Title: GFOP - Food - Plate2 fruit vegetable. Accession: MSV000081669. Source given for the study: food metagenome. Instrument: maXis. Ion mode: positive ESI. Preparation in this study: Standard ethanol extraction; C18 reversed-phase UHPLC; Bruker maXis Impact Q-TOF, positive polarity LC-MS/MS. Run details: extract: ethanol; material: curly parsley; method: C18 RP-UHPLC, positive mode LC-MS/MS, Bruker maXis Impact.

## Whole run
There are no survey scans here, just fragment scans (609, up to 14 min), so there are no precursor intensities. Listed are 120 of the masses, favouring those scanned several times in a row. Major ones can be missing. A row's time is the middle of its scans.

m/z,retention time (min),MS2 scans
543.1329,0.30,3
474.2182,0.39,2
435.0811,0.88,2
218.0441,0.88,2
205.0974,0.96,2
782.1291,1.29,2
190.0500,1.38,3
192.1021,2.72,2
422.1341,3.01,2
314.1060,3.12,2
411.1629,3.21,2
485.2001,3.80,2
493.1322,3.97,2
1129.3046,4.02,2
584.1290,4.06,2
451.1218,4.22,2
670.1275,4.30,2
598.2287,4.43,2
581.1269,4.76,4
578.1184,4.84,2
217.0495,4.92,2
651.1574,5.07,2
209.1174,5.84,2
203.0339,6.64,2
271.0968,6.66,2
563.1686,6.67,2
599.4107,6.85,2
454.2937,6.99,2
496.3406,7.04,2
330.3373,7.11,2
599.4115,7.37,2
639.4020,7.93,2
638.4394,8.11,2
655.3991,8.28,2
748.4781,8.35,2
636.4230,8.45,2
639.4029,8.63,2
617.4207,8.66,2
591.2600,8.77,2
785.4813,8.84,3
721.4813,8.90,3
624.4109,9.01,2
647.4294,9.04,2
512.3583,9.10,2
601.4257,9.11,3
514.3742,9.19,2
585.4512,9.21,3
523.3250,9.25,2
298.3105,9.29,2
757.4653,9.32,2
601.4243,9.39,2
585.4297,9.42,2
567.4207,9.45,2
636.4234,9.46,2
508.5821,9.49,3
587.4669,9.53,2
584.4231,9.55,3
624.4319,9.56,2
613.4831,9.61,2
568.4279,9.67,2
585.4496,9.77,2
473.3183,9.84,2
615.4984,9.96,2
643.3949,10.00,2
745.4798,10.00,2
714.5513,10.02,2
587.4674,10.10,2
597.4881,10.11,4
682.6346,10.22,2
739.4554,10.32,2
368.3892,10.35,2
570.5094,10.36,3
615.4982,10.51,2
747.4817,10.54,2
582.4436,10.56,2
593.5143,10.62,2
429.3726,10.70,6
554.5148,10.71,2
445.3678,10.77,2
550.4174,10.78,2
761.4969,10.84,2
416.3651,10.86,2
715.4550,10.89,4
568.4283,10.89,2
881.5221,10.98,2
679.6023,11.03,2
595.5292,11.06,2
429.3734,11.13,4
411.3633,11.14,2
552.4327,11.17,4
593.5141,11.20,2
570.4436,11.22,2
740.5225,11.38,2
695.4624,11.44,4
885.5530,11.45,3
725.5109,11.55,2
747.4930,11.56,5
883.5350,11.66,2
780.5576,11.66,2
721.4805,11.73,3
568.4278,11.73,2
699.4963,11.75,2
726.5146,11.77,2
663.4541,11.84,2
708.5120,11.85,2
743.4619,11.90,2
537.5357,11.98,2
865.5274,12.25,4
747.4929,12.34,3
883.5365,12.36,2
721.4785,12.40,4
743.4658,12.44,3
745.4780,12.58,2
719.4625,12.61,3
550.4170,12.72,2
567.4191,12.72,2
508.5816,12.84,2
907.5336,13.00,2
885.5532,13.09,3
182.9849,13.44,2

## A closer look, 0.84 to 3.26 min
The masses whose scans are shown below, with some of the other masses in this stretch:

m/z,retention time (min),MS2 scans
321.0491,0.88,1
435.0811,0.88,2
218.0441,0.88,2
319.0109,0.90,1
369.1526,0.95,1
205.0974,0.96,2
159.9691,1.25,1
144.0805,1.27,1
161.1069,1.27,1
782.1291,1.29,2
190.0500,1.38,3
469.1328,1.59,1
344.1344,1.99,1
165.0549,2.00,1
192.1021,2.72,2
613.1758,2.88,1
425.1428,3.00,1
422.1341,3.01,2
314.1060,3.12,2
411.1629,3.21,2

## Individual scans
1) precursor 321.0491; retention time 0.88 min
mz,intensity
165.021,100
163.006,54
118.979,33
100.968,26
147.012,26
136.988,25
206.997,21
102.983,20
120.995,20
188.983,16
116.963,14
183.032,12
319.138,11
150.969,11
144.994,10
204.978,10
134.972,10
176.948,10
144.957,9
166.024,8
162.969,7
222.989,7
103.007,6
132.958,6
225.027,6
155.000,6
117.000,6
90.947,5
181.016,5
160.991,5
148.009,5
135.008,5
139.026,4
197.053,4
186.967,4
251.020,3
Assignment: Reads as iron adduct ion (FeC8H17N4O6+).

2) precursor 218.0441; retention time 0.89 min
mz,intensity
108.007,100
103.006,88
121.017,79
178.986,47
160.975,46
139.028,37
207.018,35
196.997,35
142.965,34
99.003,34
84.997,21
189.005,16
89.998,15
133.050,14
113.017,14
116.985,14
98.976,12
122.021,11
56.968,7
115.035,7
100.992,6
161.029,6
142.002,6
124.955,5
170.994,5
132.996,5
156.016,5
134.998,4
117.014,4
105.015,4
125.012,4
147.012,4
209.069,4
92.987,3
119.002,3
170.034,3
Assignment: No annotation.

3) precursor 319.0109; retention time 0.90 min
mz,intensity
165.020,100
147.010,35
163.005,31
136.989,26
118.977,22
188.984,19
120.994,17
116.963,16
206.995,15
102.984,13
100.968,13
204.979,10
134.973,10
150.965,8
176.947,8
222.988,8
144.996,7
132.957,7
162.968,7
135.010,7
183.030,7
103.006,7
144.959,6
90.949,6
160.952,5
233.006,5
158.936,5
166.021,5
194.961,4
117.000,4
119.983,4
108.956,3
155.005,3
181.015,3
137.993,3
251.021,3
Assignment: Formula candidates: C9H14NaO7P2+, score 0.25.

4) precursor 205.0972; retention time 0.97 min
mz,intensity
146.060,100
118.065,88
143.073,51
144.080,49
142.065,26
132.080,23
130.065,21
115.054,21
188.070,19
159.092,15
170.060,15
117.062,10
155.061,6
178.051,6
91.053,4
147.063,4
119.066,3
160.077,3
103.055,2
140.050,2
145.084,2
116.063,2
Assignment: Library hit: Tryptophan; C11H12N2O2; [M+H]+; NC(Cc1c[nH]c2ccccc12)C(=O)O.
Peaks:
188.070 C11H10NO2+ loss of NH3
170.060 C11H8NO+ loss of H2O + NH3
159.092 C10H11N2+ tryptophan immonium
146.060 C9H8NO+ loss of C2H5NO
144.080 C10H10N+ loss of CH3NO2
143.073 C10H9N+•
142.065 C10H8N+ loss of CH5NO2
132.080 C9H10N+ from *Cc1c[nH]c2ccccc12
130.065 C9H8N+ indolylmethyl (quinolinium)
118.065 C8H8N+ from *c1c[nH]c2ccccc12
115.054 C9H7+ loss of C2H6N2O2
91.053 C7H7+ loss of C4H6N2O2

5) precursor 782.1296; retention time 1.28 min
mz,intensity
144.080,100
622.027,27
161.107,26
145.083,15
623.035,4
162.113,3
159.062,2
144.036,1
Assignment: Low-mass fragments fit 161.107 C10H13N2+, 144.080 C10H10N+.

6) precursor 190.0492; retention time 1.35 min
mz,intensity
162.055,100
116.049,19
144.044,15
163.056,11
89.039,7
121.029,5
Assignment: Likely Kynurenic acid, O=C(O)c1cc(=O)c2ccccc2[nH]1 (C10H7NO3, [M+H]+).
Peaks:
162.055 C9H8NO2+ loss of CO
144.044 C9H6NO+ loss of CH2O2
116.049 C8H6N+ loss of C2H2O3
89.039 C7H5+ loss of C3H3NO3
Ranked candidates for C10H7NO3 [M+H]+:
Kynurenic acid, O=C(O)c1cc(=O)c2ccccc2[nH]1 0.79
8-hydroxy-2-quinolinecarboxylic acid, O=C(O)c1ccc2cccc(O)c2n1 0.05
none of these 0.16

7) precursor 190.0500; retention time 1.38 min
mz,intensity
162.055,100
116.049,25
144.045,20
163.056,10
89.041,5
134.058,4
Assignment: C10H7NO3, seen as [M+H]+. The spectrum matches Kynurenic acid, O=C(O)c1cc(=O)c2ccccc2[nH]1 (MSI level 2).
Peaks:
162.055 C9H8NO2+ loss of CO
144.045 C9H6NO+ loss of CH2O2
116.049 C8H6N+ loss of C2H2O3

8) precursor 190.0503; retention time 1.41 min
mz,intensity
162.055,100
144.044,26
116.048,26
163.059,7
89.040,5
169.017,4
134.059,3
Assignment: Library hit: Kynurenic acid; C10H7NO3; [M+H]+; O=C(O)c1cc(=O)c2ccccc2[nH]1.
Peaks:
162.055 C9H8NO2+ loss of CO
144.044 C9H6NO+ loss of CH2O2
134.059 C8H8NO+ loss of C2O2
89.040 C7H5+ loss of C3H3NO3

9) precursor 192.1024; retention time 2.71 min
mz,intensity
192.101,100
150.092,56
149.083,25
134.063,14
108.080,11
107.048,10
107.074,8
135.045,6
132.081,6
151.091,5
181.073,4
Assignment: Ion formula C11H14NO2+; adduct and structure open. A better scan would help confirm this.

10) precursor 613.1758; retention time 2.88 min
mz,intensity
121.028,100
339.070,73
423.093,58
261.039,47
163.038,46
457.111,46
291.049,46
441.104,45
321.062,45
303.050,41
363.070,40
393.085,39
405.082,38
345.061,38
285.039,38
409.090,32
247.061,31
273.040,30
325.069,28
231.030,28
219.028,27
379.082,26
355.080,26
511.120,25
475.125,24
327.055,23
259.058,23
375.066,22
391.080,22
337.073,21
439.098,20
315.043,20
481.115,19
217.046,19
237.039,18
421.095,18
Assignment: [M+H]+ of C27H32O16; a weak lead is O=C(CC(=O)c1c(O)c(C2OC(CO)C(O)C(O)C2O)c(O)c(C2OC(CO)C(O)C(O)C2O)c1O)c1ccc(O)cc1 or something close to it.
Peaks:
481.115 C25H21O10+
475.125 C23H23O11+ loss of C4H10O5
441.104 C19H21O12+ loss of C8H12O4
423.093 C19H19O11+ loss of C8H14O5
405.082 C19H17O10+
363.070 C17H15O9+
355.080 C19H15O7+
345.061 C17H13O8+
339.070 C15H15O9+
327.055 C10H15O12+
325.069 C18H13O6+
321.062 C15H13O8+
303.050 C15H11O7+
291.049 C14H11O7+
285.039 C15H9O6+
273.040 C14H9O6+
261.039 C13H9O6+
247.061 C13H11O5+
237.039 C11H9O6+
219.028 C11H7O5+
163.038 C9H7O3+
121.028 C7H5O2+
Ranked candidates for C27H32O16 [M+H]+:
O=C(CC(=O)c1c(O)c(C2OC(CO)C(O)C(O)C2O)c(O)c(C2OC(CO)C(O)C(O)C2O)c1O)c1ccc(O)cc1 0.41
O=C1CC(O)(c2ccc(O)cc2)Oc2c1c(O)c(C1OC(CO)C(O)C(O)C1O)c(O)c2C1OC(CO)C(O)C(O)C1O 0.14
none of these 0.45

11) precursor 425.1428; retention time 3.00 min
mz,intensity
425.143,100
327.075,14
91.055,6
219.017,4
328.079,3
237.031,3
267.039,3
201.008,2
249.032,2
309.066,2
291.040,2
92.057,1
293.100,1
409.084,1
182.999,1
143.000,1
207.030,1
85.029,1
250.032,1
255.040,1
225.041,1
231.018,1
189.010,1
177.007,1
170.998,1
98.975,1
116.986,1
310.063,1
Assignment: Low-mass fragments fit 91.055 C7H7+, 85.029 C4H5O2+. Often a marker: 91.055 (benzyl or tropylium); isomers are possible.

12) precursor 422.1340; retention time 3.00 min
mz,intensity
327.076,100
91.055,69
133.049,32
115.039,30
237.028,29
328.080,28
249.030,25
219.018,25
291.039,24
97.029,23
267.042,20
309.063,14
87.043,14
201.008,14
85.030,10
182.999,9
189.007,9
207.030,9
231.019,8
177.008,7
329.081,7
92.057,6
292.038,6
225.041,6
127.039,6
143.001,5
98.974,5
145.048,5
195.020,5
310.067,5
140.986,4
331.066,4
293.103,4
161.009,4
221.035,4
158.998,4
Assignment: Low-mass fragments fit 127.039 C6H7O3+, 115.039 C5H7O3+, 97.029 C5H5O2+, 91.055 C7H7+, 87.043 C4H7O2+. Often a marker: 91.055 (benzyl or tropylium); isomers are possible.

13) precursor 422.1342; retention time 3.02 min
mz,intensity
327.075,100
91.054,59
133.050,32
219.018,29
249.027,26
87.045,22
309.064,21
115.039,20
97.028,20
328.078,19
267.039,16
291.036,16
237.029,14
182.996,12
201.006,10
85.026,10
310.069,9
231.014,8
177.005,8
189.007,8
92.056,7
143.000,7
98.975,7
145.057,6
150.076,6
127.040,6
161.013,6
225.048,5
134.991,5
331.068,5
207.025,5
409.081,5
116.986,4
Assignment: Low-mass fragments fit 127.040 C6H7O3+, 115.039 C5H7O3+, 97.028 C5H5O2+, 91.054 C7H7+, 87.045 C4H7O2+. Often a marker: 91.054 (benzyl or tropylium); isomers are possible.

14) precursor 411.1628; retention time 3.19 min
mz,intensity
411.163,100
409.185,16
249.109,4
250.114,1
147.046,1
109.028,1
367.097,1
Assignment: C18H28NaO9+; most likely C18H28O9 as [M+Na]+. No structure assigned.

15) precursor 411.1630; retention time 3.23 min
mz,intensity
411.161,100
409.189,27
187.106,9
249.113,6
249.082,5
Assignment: Best ion formula, uncertain: C18H28NaO9+. A better scan would help confirm this.

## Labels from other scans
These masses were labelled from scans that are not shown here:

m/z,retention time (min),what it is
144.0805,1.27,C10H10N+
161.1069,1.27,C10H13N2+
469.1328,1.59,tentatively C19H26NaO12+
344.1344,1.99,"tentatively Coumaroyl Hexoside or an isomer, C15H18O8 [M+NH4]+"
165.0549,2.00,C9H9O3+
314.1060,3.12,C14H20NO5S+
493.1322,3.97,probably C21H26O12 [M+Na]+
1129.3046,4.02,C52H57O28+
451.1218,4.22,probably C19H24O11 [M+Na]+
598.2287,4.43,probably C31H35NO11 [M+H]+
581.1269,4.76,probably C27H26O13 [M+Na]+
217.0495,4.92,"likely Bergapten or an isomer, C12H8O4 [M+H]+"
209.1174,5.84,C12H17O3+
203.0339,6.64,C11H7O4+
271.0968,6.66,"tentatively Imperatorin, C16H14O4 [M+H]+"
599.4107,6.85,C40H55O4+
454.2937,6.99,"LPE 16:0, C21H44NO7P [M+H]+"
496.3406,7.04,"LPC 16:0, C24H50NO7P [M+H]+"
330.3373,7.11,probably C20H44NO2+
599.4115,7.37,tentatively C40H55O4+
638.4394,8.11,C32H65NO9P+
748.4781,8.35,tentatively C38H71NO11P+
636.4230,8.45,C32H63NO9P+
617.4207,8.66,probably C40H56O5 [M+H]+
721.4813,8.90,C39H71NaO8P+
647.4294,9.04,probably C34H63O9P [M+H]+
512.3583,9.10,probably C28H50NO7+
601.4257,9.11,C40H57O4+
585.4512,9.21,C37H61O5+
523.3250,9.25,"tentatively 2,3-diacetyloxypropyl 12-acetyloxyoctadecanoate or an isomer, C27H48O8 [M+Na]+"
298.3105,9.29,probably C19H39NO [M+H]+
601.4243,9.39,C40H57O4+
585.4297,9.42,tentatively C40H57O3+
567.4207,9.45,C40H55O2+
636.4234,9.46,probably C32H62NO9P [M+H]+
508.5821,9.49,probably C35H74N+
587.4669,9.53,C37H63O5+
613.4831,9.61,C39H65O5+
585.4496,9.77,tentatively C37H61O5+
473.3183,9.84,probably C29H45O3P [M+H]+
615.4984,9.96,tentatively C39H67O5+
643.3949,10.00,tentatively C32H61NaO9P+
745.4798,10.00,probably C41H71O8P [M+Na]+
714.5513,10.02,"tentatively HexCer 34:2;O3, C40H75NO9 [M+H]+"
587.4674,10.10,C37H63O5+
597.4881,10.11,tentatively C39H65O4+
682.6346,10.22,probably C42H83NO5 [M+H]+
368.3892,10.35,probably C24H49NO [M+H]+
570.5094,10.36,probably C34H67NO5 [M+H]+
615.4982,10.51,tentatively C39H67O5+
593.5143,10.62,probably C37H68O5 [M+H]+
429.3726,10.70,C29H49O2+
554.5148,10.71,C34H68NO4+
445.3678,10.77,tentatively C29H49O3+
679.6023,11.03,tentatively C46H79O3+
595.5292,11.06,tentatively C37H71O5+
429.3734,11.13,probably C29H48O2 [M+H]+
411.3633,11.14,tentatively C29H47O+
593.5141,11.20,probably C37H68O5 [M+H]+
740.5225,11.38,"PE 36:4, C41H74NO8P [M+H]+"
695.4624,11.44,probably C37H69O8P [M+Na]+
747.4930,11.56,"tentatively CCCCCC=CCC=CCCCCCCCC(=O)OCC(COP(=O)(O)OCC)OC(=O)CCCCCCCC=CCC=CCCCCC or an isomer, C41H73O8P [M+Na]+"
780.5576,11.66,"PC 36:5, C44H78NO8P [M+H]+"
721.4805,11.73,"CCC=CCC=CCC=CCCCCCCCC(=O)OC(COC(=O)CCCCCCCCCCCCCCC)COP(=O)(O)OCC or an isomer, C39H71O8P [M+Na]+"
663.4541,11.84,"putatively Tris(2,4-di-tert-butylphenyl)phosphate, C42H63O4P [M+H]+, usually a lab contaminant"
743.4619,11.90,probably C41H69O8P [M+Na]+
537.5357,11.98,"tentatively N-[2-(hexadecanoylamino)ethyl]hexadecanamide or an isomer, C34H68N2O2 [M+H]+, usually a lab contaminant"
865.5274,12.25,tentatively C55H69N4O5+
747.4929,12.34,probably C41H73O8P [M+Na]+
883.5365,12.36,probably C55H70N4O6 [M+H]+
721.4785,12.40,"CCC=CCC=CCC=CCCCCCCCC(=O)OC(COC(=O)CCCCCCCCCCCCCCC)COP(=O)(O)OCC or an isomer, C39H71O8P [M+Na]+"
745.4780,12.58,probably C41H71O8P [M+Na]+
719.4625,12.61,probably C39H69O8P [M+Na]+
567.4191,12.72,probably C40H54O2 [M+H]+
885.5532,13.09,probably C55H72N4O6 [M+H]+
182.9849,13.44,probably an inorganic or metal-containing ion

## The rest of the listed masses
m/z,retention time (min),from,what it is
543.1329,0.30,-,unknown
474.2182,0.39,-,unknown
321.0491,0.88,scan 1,probably an iron adduct ion
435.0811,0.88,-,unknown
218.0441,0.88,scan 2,unknown
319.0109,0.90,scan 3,unknown
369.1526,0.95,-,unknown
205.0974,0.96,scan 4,"putatively Tryptophan, C11H12N2O2 [M+H]+"
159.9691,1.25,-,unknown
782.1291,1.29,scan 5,unknown
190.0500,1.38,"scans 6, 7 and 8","likely Kynurenic acid, C10H7NO3 [M+H]+"
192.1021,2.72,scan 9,probably C11H14NO2+
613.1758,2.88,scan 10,"tentatively O=C(CC(=O)c1c(O)c(C2OC(CO)C(O)C(O)C2O)c(O)c(C2OC(CO)C(O)C(O)C2O)c1O)c1ccc(O)cc1 or an isomer, C27H32O16 [M+H]+"
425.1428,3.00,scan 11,unknown
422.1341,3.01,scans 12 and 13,unknown
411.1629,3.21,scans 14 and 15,probably C18H28O9 [M+Na]+
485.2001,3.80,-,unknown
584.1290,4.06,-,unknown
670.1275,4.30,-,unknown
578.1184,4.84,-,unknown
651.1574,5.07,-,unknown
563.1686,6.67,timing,probably [2M+Na]+ of the molecule that gives 271.0968 (tentatively Imperatorin)
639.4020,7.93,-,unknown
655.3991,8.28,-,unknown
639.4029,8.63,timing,probably [M+Na]+ of the molecule that gives 617.4207 (C40H56O5)
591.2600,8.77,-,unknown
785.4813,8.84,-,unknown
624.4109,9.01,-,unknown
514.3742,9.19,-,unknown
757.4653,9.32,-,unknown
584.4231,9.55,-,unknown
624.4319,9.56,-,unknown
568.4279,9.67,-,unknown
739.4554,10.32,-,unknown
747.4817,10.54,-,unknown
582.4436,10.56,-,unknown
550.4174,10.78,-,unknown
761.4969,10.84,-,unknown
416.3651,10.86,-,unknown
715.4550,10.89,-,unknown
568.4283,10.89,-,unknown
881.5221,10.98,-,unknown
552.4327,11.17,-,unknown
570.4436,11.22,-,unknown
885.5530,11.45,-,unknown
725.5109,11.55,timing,probably [M+H]+ of the molecule that gives 747.4930 (C41H73O8P)
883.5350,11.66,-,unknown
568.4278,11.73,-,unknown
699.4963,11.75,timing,probably [M+H]+ of the molecule that gives 721.4805 (C39H71O8P)
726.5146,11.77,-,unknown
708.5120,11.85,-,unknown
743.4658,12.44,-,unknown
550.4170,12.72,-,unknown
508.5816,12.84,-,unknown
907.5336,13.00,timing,probably [M+Na]+ of the molecule that gives 885.5532 (C55H72N4O6)

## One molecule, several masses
- At 6.66 min, 2 masses probably come from one molecule, tentatively Imperatorin (C16H14O4): 271.0968 [M+H]+ and 563.1686 [2M+Na]+.
- At 8.66 min, 2 masses probably come from one molecule, C40H56O5: 617.4207 [M+H]+ and 639.4029 [M+Na]+.
- At 11.56 min, 2 masses probably come from one molecule, tentatively CCCCCC=CCC=CCCCCCCCC(=O)OCC(COP(=O)(O)OCC)OC(=O)CCCCCCCC=CCC=CCCCCC or an isomer (C41H73O8P): 747.4930 [M+Na]+ and 725.5109 [M+H]+.
- At 11.73 min, 2 masses probably come from one molecule, CCC=CCC=CCC=CCCCCCCCC(=O)OC(COC(=O)CCCCCCCCCCCCCCC)COP(=O)(O)OCC or an isomer (C39H71O8P): 721.4805 [M+Na]+ and 699.4963 [M+H]+.
- At 13.09 min, 2 masses probably come from one molecule, C55H72N4O6: 885.5532 [M+H]+ and 907.5336 [M+Na]+.